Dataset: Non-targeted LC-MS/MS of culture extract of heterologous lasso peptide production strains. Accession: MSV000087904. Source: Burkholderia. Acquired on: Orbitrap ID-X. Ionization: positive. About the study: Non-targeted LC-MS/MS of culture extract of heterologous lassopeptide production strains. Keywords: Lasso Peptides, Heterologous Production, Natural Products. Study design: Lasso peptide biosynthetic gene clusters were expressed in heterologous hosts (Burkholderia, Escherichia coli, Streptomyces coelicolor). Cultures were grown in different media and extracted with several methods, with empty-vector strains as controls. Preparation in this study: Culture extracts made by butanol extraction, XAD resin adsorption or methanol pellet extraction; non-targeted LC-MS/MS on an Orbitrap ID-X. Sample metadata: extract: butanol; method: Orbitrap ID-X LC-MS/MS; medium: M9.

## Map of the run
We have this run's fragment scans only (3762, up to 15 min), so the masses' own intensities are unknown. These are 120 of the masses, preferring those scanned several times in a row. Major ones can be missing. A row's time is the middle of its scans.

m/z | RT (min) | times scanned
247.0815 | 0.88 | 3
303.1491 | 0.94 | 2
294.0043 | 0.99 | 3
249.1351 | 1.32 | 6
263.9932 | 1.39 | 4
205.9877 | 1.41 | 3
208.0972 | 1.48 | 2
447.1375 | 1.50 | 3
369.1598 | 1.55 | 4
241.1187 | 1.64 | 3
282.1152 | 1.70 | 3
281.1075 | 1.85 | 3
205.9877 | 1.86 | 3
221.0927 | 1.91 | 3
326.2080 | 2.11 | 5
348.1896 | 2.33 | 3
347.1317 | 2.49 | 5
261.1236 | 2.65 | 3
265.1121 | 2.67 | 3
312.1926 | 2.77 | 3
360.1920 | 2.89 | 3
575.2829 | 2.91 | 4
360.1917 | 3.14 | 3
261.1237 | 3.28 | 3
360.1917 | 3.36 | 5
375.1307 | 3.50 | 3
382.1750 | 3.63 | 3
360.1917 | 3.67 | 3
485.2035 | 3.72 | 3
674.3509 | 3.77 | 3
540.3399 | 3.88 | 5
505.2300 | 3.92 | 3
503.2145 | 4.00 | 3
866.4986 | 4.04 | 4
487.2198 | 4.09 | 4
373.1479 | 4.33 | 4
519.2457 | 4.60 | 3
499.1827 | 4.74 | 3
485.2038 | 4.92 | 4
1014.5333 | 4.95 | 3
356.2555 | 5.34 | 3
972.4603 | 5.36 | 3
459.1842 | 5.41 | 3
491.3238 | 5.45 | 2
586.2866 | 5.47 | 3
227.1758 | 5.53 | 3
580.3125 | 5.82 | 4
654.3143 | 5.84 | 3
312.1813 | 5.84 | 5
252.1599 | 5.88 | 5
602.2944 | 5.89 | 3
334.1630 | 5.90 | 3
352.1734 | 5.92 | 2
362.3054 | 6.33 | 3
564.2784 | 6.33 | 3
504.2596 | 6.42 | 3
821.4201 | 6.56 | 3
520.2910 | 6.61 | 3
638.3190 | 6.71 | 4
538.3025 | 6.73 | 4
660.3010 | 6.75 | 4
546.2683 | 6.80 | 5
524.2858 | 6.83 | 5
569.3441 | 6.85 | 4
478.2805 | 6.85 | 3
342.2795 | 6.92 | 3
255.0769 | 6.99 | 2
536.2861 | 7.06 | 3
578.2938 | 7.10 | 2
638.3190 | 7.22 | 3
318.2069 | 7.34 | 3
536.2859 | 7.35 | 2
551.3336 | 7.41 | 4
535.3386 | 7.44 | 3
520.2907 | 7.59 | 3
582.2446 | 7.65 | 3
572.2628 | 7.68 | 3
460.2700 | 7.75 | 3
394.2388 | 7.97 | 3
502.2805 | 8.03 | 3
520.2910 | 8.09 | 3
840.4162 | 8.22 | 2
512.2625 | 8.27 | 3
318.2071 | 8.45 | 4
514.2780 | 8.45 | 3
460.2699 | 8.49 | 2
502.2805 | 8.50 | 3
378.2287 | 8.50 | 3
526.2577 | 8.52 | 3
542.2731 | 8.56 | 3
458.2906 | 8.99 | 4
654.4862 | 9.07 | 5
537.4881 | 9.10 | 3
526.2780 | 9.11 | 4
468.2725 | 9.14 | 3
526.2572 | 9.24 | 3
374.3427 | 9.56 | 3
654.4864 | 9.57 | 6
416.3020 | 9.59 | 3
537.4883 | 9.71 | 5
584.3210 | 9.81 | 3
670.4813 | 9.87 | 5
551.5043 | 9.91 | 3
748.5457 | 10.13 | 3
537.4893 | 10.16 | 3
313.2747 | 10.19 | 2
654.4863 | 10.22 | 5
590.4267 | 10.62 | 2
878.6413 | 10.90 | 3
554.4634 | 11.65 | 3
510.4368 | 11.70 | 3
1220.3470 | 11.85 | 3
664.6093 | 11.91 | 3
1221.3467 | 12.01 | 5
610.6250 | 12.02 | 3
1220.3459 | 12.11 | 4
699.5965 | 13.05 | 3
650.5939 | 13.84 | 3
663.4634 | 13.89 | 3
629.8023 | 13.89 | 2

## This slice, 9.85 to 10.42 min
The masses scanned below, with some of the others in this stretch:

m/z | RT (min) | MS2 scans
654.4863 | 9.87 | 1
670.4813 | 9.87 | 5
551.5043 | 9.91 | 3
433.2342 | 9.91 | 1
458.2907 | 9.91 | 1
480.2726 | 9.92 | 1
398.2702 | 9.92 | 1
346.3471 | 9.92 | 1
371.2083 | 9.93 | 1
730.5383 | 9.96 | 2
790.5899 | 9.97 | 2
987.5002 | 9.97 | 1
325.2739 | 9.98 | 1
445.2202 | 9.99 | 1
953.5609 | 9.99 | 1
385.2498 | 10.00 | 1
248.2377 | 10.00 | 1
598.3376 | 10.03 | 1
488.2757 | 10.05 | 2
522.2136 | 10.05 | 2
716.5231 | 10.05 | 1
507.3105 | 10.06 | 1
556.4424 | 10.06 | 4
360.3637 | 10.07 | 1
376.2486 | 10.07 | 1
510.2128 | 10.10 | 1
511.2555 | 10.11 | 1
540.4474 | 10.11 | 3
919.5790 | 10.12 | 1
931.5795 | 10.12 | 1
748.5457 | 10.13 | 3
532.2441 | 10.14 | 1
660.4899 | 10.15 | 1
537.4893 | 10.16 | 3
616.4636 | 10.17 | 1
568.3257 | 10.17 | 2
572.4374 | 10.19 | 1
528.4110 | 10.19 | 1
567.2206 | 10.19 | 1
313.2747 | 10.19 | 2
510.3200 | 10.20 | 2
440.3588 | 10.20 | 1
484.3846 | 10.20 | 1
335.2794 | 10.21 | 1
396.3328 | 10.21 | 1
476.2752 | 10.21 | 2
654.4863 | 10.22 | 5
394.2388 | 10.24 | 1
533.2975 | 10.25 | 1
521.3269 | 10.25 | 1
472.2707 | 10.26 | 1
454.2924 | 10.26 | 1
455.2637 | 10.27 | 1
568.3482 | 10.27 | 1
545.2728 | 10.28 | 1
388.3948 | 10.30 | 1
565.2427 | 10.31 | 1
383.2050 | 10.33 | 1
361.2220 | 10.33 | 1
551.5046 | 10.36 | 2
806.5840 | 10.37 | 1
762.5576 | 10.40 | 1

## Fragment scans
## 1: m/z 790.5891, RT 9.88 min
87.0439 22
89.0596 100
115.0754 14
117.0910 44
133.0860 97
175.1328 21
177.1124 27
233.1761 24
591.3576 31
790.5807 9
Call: C39H84NO14+; most likely C39H80O14 as [M+NH4]+. No structure assigned. Estimated probability 0.74. Class: Organooxygen compounds.
Fragment ions:
  790.5807 precursor
  591.3576 C26H55O14+ loss of C13H29N
  177.1124 C8H17O4+
  175.1328 C9H19O3+
  133.0860 C6H13O3+
  117.0910 C6H13O2+
  115.0754 C6H11O2+
  89.0596 C4H9O2+
  87.0439 C4H7O2+

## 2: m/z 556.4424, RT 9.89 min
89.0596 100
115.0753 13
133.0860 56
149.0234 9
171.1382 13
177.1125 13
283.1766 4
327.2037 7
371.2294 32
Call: [M+NH4]+ of C28H58O9; a weak lead is Octaethylene glycol monododecyl ether, CCCCCCCCCCCCOCCOCCOCCOCCOCCOCCOCCOCCO or something close to it. Estimated probability 0.70. Class: Organooxygen compounds.
Fragment ions:
  177.1125 C8H17O4+
  171.1382 C10H19O2+
  149.0234 C8H5O3+
  133.0860 C6H13O3+
  115.0753 C6H11O2+
  89.0596 C4H9O2+

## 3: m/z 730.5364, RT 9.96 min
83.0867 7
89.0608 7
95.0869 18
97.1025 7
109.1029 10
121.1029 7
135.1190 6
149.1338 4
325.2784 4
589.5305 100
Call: Best ion formula, uncertain: C40H77NO8P+. Estimated probability 0.80.
Fragment ions:
  589.5305 C35H74O4P+ loss of C5H3NO4

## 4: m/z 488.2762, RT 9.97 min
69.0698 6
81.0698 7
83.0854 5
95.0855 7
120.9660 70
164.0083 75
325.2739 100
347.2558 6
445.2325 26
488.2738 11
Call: C22H44NNaO7P+; most likely C22H44NO7P as [M+Na]+. No structure assigned. Estimated probability 0.98. Class: Glycerophospholipids.
Fragment ions:
  488.2738 precursor
  445.2325 C20H39NaO7P+ loss of C2H5N
  347.2558 C20H36NaO3+ loss of C2H8NO4P
  325.2739 C20H37O3+ loss of C2H7NNaO4P
  164.0083 C2H8NNaO4P+
  95.0855 C7H11+
  83.0854 C6H11+
  81.0698 C6H9+
  69.0698 C5H9+

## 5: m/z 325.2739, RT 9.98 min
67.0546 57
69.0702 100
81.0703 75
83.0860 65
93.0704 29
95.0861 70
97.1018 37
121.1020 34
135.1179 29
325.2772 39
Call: Ion formula C20H37O3+; adduct and structure open. Estimated probability 1.00. Class: Glycerolipids.
Fragment ions:
  325.2772 precursor
  121.1020 C9H13+
  97.1018 C7H13+
  95.0861 C7H11+
  93.0704 C7H9+
  83.0860 C6H11+
  81.0703 C6H9+
  69.0702 C5H9+
  67.0546 C5H7+

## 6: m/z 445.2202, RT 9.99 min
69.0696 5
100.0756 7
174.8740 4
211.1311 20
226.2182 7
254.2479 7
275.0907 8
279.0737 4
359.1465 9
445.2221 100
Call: Low-mass fragments fit 100.0756 C5H10NO+, 69.0696 C5H9+.

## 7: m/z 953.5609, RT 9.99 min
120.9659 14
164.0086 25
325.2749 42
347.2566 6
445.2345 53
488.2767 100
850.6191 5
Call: Elutes with scan 4, and the two masses fit one molecule, C22H44NO7P, as [M+Na]+ there and [2M+Na]+ here. That would make the ion C44H88N2NaO14P2+.
Fragment ions:
  347.2566 C20H36NaO3+
  164.0086 C2H8NNaO4P+

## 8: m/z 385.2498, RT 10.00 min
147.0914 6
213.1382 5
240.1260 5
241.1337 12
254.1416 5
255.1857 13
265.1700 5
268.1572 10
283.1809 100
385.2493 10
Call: Best ion formula, uncertain: C23H33N2O3+. Estimated probability 0.57.
Fragment ions:
  385.2493 precursor
  283.1809 C18H23N2O+ loss of C5H10O2
  268.1572 C17H20N2O+•
  265.1700 C18H21N2+ loss of C5H12O3
  255.1857 C17H23N2+ loss of C6H10O3
  241.1337 C15H17N2O+ loss of C8H16O2
  213.1382 C14H17N2+ loss of C9H16O3
  147.0914 C9H11N2+

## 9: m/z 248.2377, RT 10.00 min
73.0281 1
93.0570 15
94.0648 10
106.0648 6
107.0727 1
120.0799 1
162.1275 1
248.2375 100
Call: Ion formula C17H30N+; adduct and structure open. Estimated probability 1.00. Class: Pyridines and derivatives.
Fragment ions:
  248.2375 precursor
  162.1275 C11H16N+ loss of C6H14
  120.0799 C8H10N+ loss of C9H20
  106.0648 C7H8N+ loss of C10H22
  94.0648 C6H8N+ loss of C11H22
  93.0570 C6H7N+•

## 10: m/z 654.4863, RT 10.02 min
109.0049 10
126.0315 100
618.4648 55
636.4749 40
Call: C37H69NO6P+; most likely C37H68NO6P as [M+H]+. No structure assigned. Estimated probability 0.72. Class: Prenol lipids.
Candidates for C37H68NO6P [M+H]+, with the chance of each:
  CC(CCC(O)C(O)C(O)COP(=O)(O)CCN)C1CCC2(C)C1CCC1(C)C2CCC2C3(C)CCCC(C)(C)C3CCC21C (in silico) 14%
  something else 86%
Fragment ions:
  636.4749 C37H67NO5P+ loss of H2O
  618.4648 C37H65NO4P+ loss of 2 H2O
  126.0315 C2H9NO3P+
  109.0049 C2H6O3P+

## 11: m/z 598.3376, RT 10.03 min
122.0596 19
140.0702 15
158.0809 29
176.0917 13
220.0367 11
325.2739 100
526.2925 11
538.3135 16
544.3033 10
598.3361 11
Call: Low-mass fragments fit 158.0809 C7H12NO3+. Formula candidates: C27H53NO11P+, score 0.27.

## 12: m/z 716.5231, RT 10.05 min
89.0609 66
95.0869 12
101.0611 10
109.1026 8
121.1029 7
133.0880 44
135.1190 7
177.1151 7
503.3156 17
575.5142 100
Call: C39H75NO8P+; most likely C39H74NO8P as [M+H]+. No structure assigned. Estimated probability 0.76.
Fragment ions:
  575.5142 C34H72O4P+ loss of C5H3NO4

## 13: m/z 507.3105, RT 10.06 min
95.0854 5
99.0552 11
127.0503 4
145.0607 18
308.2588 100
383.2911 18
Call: Low-mass fragments fit 145.0607 C5H9N2O3+, 99.0552 C4H7N2O+. Formula candidates: C24H47N2O7S+, score 0.24.

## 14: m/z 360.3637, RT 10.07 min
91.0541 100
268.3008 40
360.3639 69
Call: Ion formula C25H46N+; adduct and structure open. Estimated probability 1.00. Class: Benzene and substituted derivatives.
Fragment ions:
  360.3639 precursor
  268.3008 C18H38N+ loss of C7H8
  91.0541 C7H7+

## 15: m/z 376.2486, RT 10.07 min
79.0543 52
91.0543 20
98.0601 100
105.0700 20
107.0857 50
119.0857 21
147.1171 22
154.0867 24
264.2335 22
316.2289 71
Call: C22H34NO4+; most likely C22H33NO4 as [M+H]+. No structure assigned. Estimated probability 0.71.
Fragment ions:
  154.0867 C8H12NO2+
  147.1171 C11H15+
  119.0857 C9H11+
  107.0857 C8H11+
  105.0700 C8H9+
  98.0601 C5H8NO+
  91.0543 C7H7+
  79.0543 C6H7+

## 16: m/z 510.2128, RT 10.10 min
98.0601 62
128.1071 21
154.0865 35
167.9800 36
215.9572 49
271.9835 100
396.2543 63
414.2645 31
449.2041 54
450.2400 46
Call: Low-mass fragments fit 154.0865 C8H12NO2+, 128.1071 C7H14NO+, 98.0601 C5H8NO+.

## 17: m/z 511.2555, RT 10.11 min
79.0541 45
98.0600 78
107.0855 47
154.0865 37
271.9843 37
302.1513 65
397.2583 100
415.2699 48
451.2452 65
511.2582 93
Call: Low-mass fragments fit 154.0865 C8H12NO2+, 107.0855 C8H11+, 98.0600 C5H8NO+, 79.0541 C6H7+.

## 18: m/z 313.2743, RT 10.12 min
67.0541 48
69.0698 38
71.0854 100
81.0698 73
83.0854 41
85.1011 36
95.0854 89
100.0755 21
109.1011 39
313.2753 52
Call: Ion formula C19H37O3+; adduct and structure open. Estimated probability 1.00. Class: Glycerolipids.
Fragment ions:
  313.2753 precursor
  109.1011 C8H13+
  95.0854 C7H11+
  85.1011 C6H13+
  83.0854 C6H11+
  81.0698 C6H9+
  71.0854 C5H11+
  69.0698 C5H9+
  67.0541 C5H7+

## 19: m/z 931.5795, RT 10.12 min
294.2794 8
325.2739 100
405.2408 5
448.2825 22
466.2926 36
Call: Appears at about the same time as scan 4, and together they fit one molecule, C22H44NO7P, as [M+Na]+ there and [2M+H]+ here. The ion is then C44H89N2O14P2+.
Fragment ions:
  466.2926 C22H45NO7P+
  448.2825 C22H43NO6P+
  405.2408 C20H38O6P+
  325.2739 C20H37O3+
  294.2794 C19H36NO+

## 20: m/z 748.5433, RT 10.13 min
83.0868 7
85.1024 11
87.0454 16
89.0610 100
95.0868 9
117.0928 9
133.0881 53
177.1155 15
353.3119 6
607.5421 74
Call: Best ion formula, uncertain: C36H78NO14+.

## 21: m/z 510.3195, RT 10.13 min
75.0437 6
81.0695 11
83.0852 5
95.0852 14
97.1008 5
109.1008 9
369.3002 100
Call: Ion formula C24H49NO8P+; adduct and structure open. Estimated probability 0.99. Class: Glycerophospholipids.
Fragment ions:
  369.3002 C22H41O4+ loss of C2H8NO4P
  109.1008 C8H13+
  97.1008 C7H13+
  95.0852 C7H11+
  83.0852 C6H11+
  81.0695 C6H9+
  75.0437 C3H7O2+

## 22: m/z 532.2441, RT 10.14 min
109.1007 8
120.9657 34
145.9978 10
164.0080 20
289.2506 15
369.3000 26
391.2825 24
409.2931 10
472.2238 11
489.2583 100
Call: Low-mass fragments fit 109.1007 C8H13+.

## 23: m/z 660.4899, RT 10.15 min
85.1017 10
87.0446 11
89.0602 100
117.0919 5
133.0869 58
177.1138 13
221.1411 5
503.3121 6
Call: C32H70NO12+; most likely C32H66O12 as [M+NH4]+. No structure assigned. Estimated probability 0.89. Class: Organooxygen compounds. A better scan would help confirm this.
Candidates for C32H66O12 [M+NH4]+, with the chance of each:
  CCCCCCCCCCOCCOCCOCCOCCOCCOCCOCCOCCOCCOCCOCCO 38%
  something else 62%
Fragment ions:
  133.0869 C6H13O3+
  117.0919 C6H13O2+
  89.0602 C4H9O2+
  87.0446 C4H7O2+
  85.1017 C6H13+

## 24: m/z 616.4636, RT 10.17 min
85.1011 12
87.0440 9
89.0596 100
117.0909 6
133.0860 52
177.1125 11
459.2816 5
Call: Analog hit: Polidocanol | CCCCCCCCCCCCOCCOCCOCCOCCOCCOCCOCCOCCOCCO | [M+NH4]+ | delta +15.9949 | +O. (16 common, 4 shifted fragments) So [M+NH4]+ of C30H62O11. Reads as an extra oxygen (hydroxylated or oxidized form). Treat the relationship as a lead only.
Fragment ions:
  177.1125 C8H17O4+
  133.0860 C6H13O3+
  117.0909 C6H13O2+
  89.0596 C4H9O2+
  87.0440 C4H7O2+
  85.1011 C6H13+

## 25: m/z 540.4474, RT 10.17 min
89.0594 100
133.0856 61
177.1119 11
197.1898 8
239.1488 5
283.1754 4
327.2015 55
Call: [M+NH4]+ of C28H58O8; a weak lead is CCCCCCCCCCCCCCOCCOCCOCCOCCOCCOCCOCCO or something close to it. Estimated probability 0.60. Class: Organooxygen compounds.
Fragment ions:
  327.2015 C14H31O8+
  283.1754 C12H27O7+
  239.1488 C10H23O6+
  197.1898 C13H25O+

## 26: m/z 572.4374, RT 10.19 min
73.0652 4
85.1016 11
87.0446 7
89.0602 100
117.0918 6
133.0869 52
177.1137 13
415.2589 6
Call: [M+NH4]+ of C28H58O10; a weak lead is CCCCCCCCCCOCCOCCOCCOCCOCCOCCOCCOCCOCCO or something close to it. Estimated probability 0.52. Class: Organooxygen compounds.
Fragment ions:
  133.0869 C6H13O3+
  117.0918 C6H13O2+
  89.0602 C4H9O2+
  87.0446 C4H7O2+
  85.1016 C6H13+
  73.0652 C4H9O+

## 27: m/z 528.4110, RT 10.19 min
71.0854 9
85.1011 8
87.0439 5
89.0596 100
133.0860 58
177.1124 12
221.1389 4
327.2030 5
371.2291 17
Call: [M+NH4]+ of C26H54O9; a weak lead is CCCCCCCCCCOCCOCCOCCOCCOCCOCCOCCOCCO or something close to it. Estimated probability 0.69. Class: Organooxygen compounds.
Fragment ions:
  221.1389 C10H21O5+
  177.1124 C8H17O4+
  133.0860 C6H13O3+
  89.0596 C4H9O2+
  87.0439 C4H7O2+
  85.1011 C6H13+
  71.0854 C5H11+

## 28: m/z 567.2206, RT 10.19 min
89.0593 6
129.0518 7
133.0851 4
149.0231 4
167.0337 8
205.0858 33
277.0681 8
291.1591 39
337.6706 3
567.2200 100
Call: C29H36NaO10+; most likely C29H36O10 as [M+Na]+. No structure assigned. Estimated probability 0.79.
Fragment ions:
  567.2200 precursor
  291.1591 C17H23O4+
  277.0681 C12H14NaO6+
  205.0858 C12H13O3+
  167.0337 C8H7O4+
  149.0231 C8H5O3+
  133.0851 C6H13O3+
  129.0518 C4H10NaO3+
  89.0593 C4H9O2+

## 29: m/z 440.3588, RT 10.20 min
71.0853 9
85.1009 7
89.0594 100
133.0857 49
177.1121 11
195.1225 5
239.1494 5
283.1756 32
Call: [M+NH4]+ of C22H46O7; a weak lead is CCCCCCCCCCOCCOCCOCCOCCOCCOCCO or something close to it. Estimated probability 0.62. Class: Organooxygen compounds.
Fragment ions:
  283.1756 C12H27O7+ loss of C10H23N
  239.1494 C10H23O6+
  195.1225 C8H19O5+
  177.1121 C8H17O4+
  133.0857 C6H13O3+
  89.0594 C4H9O2+
  85.1009 C6H13+
  71.0853 C5H11+

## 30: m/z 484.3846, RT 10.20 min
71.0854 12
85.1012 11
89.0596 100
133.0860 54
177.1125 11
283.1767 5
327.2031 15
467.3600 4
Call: [M+NH4]+ of C24H50O8; a weak lead is CCCCCCCCCCOCCOCCOCCOCCOCCOCCOCCO or something close to it. Estimated probability 0.67. Class: Organooxygen compounds.
Fragment ions:
  177.1125 C8H17O4+
  133.0860 C6H13O3+
  89.0596 C4H9O2+
  85.1012 C6H13+
  71.0854 C5H11+

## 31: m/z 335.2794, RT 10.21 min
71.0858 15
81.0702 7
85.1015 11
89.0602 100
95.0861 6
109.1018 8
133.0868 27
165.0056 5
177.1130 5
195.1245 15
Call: C18H39O5+; most likely C18H38O5 as [M+H]+. No structure assigned. Estimated probability 0.94. Class: Organooxygen compounds.
Candidates for C18H38O5 [M+H]+, with the chance of each:
  2-[2-[2-(2-decoxyethoxy)ethoxy]ethoxy]ethanol, CCCCCCCCCCOCCOCCOCCOCCO 44%
  2-[2-[2-[2-(8-methylnonoxy)ethoxy]ethoxy]ethoxy]ethanol, CC(C)CCCCCCCOCCOCCOCCOCCO 4%
  2-[2-[2-[2-(3-methylnonoxy)ethoxy]ethoxy]ethoxy]ethanol, CCCCCCC(C)CCOCCOCCOCCOCCO 3%
  something else 49%
Fragment ions:
  109.1018 C8H13+
  95.0861 C7H11+
  85.1015 C6H13+
  81.0702 C6H9+
  71.0858 C5H11+

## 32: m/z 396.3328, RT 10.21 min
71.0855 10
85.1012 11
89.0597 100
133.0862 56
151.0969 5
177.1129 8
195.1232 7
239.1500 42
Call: [M+NH4]+ of C20H42O6; a weak lead is 2-[2-[2-[2-(2-decoxyethoxy)ethoxy]ethoxy]ethoxy]ethanol, CCCCCCCCCCOCCOCCOCCOCCOCCO or something close to it. Estimated probability 0.56. Class: Organooxygen compounds.
Fragment ions:
  195.1232 C8H19O5+
  177.1129 C8H17O4+
  151.0969 C6H15O4+
  133.0862 C6H13O3+
  89.0597 C4H9O2+
  85.1012 C6H13+
  71.0855 C5H11+

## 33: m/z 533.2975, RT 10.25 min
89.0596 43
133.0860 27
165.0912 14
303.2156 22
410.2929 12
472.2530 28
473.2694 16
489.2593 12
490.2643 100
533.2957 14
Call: Low-mass fragments fit 165.0912 C10H13O2+, 133.0860 C6H13O3+, 89.0596 C4H9O2+.

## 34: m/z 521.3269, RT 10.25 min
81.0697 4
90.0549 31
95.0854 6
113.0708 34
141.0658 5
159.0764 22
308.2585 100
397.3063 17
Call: C25H49N2O7S+; most likely C25H48N2O7S as [M+H]+. No structure assigned. A better scan would help confirm this. Estimated probability 0.73.
Candidates for C25H48N2O7S [M+H]+, with the chance of each:
  CCCCCCCCCCCCCCCC(=O)NC(CSCC(O)CO)C(=O)NC(CO)C(=O)O 34%
  CCCCCCCCCCCCCCCC(=O)OC(CO)CSCC(N)C(=O)NC(CO)C(=O)O 5%
  CCCCCCCCCCCCCCCC(=O)OCC(O)CSCC(N)C(=O)NC(CO)C(=O)O 5%
  something else 56%
Fragment ions:
  397.3063 C22H41N2O4+ loss of C3H8O3S
  308.2585 C19H34NO2+
  159.0764 C6H11N2O3+
  141.0658 C6H9N2O2+
  113.0708 C5H9N2O+
  95.0854 C7H11+
  90.0549 C3H8NO2+
  81.0697 C6H9+

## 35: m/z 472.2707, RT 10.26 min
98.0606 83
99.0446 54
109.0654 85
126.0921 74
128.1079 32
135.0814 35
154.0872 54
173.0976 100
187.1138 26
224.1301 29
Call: Best ion formula, uncertain: C22H43NNaO6S+. Another ion of the same compound would help confirm this. Estimated probability 0.62.
Fragment ions:
  154.0872 C8H12NO2+
  135.0814 C9H11O+
  128.1079 C7H14NO+
  126.0921 C7H12NO+
  109.0654 C7H9O+
  99.0446 C5H7O2+
  98.0606 C5H8NO+

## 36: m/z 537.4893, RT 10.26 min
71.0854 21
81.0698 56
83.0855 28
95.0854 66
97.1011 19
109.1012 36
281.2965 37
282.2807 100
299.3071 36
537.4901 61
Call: Low-mass fragments fit 109.1012 C8H13+, 97.1011 C7H13+, 95.0854 C7H11+, 83.0855 C6H11+, 81.0698 C6H9+, 71.0854 C5H11+.

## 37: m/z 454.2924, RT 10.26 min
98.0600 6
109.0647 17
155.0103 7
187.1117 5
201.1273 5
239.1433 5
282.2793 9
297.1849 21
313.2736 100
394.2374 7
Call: LPE 16:0, C21H44NO7P, [M+H]+; lysophosphatidylethanolamine by its class-specific fragments. The spectrum gives chain length, not branching or attachment site.
Fragment ions:
  313.2736 C19H37O3+ loss of C2H8NO4P
  282.2793 C18H36NO+ loss of C3H9O6P
  239.1433 C17H19O+
  201.1273 C14H17O+
  187.1117 C13H15O+
  155.0103 C3H8O5P+
  109.0647 C7H9O+
  98.0600 C5H8NO+

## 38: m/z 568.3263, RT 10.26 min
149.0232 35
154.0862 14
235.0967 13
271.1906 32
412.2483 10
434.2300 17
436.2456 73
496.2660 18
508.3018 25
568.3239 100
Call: Low-mass fragments fit 154.0862 C8H12NO2+. Formula candidates: C31H47NNaO7+, score 0.10.

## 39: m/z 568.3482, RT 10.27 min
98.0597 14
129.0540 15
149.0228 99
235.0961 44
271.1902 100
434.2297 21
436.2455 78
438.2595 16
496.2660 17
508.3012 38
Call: Formula candidates: C30H50NO9+, score 0.58. Under C30H50NO9+: assigned product ions: 271.1902 C15H27O4+, 235.0961 C13H15O4+, 149.0228 C8H5O3+, 129.0540 C6H9O3+, 98.0597 C5H8NO+.

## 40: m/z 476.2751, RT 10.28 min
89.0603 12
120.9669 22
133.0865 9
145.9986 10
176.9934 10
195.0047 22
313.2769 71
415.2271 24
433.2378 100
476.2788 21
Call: Elutes with scan 37, and together they fit one molecule, C21H44NO7P, as [M+H]+ there and [M+Na]+ here. That would make the ion C21H44NNaO7P+.

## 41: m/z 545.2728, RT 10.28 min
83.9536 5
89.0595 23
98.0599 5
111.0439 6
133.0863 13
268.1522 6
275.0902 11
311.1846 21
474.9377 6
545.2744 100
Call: Low-mass fragments fit 133.0863 C6H13O3+, 111.0439 C6H7O2+, 98.0599 C5H8NO+, 89.0595 C4H9O2+.

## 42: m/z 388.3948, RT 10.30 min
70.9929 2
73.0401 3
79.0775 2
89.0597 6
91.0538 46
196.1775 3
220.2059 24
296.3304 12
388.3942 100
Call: [M]+ of C27H50N; probably N-Benzyldimethylstearyl ammonium, CCCCCCCCCCCCCCCCCC[N+](C)(C)Cc1ccccc1 or a near isomer. Estimated probability 0.83. Class: Benzene and substituted derivatives.
Fragment ions:
  388.3942 precursor
  296.3304 C20H42N+ loss of C7H8
  220.2059 C15H26N+ loss of C12H24
  91.0538 C7H7+

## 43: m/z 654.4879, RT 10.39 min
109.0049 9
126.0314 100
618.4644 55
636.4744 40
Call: C37H69NO6P+; most likely C37H68NO6P as [M+H]+. No structure assigned. Estimated probability 0.72. Class: Prenol lipids.
Candidates for C37H68NO6P [M+H]+, with the chance of each:
  CC(CCC(O)C(O)C(O)COP(=O)(O)CCN)C1CCC2(C)C1CCC1(C)C2CCC2C3(C)CCCC(C)(C)C3CCC21C (in silico) 14%
  something else 86%
Fragment ions:
  636.4744 C37H67NO5P+ loss of H2O
  618.4644 C37H65NO4P+ loss of 2 H2O
  126.0314 C2H9NO3P+
  109.0049 C2H6O3P+

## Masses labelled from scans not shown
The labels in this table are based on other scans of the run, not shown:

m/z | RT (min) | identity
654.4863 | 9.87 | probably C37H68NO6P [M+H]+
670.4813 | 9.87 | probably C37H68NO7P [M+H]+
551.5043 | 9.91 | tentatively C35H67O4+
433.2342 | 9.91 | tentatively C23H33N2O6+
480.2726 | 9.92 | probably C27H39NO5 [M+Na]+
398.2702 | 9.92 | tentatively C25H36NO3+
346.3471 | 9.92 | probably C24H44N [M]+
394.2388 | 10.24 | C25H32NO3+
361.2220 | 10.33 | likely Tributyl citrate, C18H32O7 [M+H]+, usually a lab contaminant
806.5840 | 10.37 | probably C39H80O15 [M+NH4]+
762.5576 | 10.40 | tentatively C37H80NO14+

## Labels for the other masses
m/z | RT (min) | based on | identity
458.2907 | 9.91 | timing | probably [M+H]+ of the molecule that gives 480.2726 (C27H39NO5)
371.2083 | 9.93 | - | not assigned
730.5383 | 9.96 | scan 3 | tentatively C40H77NO8P+
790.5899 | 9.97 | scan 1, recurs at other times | probably C39H80O14 [M+NH4]+ (perhaps background, or a peak's tail)
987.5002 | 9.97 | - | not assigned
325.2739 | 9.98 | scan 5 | C20H37O3+
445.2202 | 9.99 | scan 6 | not assigned
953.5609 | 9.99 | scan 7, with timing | probably [2M+Na]+ of the molecule that gives 488.2757 (C22H44NO7P)
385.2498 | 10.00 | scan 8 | tentatively C23H33N2O3+
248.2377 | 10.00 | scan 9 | C17H30N+
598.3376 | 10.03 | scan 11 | not assigned
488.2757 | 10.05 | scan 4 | probably C22H44NO7P [M+Na]+
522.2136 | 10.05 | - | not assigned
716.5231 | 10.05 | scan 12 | probably C39H74NO8P [M+H]+
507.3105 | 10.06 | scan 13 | not assigned
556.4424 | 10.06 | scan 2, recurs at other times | tentatively Octaethylene glycol monododecyl ether or an isomer, C28H58O9 [M+NH4]+, usually a lab contaminant (perhaps background, or a peak's tail)
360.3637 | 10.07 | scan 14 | C25H46N+
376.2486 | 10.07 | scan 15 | probably C22H33NO4 [M+H]+
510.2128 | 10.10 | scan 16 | not assigned
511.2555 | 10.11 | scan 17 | not assigned
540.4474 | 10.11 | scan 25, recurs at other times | tentatively CCCCCCCCCCCCCCOCCOCCOCCOCCOCCOCCOCCO or an isomer, C28H58O8 [M+NH4]+, usually a lab contaminant (perhaps background, or a peak's tail)
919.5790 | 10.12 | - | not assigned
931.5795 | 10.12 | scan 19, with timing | probably [2M+H]+ of the molecule that gives 488.2757 (C22H44NO7P)
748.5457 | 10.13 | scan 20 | tentatively C36H78NO14+
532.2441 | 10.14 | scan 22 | not assigned
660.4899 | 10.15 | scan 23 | probably C32H66O12 [M+NH4]+
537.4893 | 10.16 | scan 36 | not assigned
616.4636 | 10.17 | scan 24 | probably C30H62O11 [M+NH4]+
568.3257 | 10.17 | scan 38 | not assigned
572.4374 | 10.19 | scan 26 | tentatively CCCCCCCCCCOCCOCCOCCOCCOCCOCCOCCOCCOCCO or an isomer, C28H58O10 [M+NH4]+, usually a lab contaminant
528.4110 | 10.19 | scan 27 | tentatively CCCCCCCCCCOCCOCCOCCOCCOCCOCCOCCOCCO or an isomer, C26H54O9 [M+NH4]+, usually a lab contaminant
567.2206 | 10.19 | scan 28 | probably C29H36O10 [M+Na]+
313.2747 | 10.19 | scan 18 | C19H37O3+
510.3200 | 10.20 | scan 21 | C24H49NO8P+
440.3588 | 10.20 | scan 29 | tentatively CCCCCCCCCCOCCOCCOCCOCCOCCOCCO or an isomer, C22H46O7 [M+NH4]+, usually a lab contaminant
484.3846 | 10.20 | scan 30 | tentatively CCCCCCCCCCOCCOCCOCCOCCOCCOCCOCCO or an isomer, C24H50O8 [M+NH4]+, usually a lab contaminant
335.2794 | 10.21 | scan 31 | probably C18H38O5 [M+H]+
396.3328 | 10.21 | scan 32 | tentatively 2-[2-[2-[2-(2-decoxyethoxy)ethoxy]ethoxy]ethoxy]ethanol or an isomer, C20H42O6 [M+NH4]+, usually a lab contaminant
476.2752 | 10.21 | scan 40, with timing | probably [M+Na]+ of the molecule that gives 454.2924 (LPE 16:0)
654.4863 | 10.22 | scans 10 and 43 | probably C37H68NO6P [M+H]+
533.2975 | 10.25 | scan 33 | not assigned
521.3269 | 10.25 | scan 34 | probably C25H48N2O7S [M+H]+
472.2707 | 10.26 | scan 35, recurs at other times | tentatively C22H43NNaO6S+ (perhaps background, or a peak's tail)
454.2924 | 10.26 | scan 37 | LPE 16:0, C21H44NO7P [M+H]+
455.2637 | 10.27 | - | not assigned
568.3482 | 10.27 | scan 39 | not assigned
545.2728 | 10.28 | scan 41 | not assigned
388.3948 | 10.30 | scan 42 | likely N-Benzyldimethylstearyl ammonium or an isomer, C27H50N [M]+, usually a lab contaminant
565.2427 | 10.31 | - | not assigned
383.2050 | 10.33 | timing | probably [M+Na]+ of the molecule that gives 361.2220 (likely Tributyl citrate), usually a lab contaminant
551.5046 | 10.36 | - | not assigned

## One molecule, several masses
- At 9.92 min, 2 masses probably come from one molecule, C27H39NO5: 480.2726 [M+Na]+ and 458.2907 [M+H]+.
- At 10.05 min, 3 masses probably come from one molecule, C22H44NO7P: 488.2757 [M+Na]+, 931.5795 [2M+H]+ and 953.5609 [2M+Na]+.
- At 10.26 min, 2 masses probably come from one molecule, LPE 16:0 (C21H44NO7P): 454.2924 [M+H]+ and 476.2752 [M+Na]+.
- At 10.33 min, 2 masses probably come from one molecule, likely Tributyl citrate (C18H32O7), usually a lab contaminant: 361.2220 [M+H]+ and 383.2050 [M+Na]+.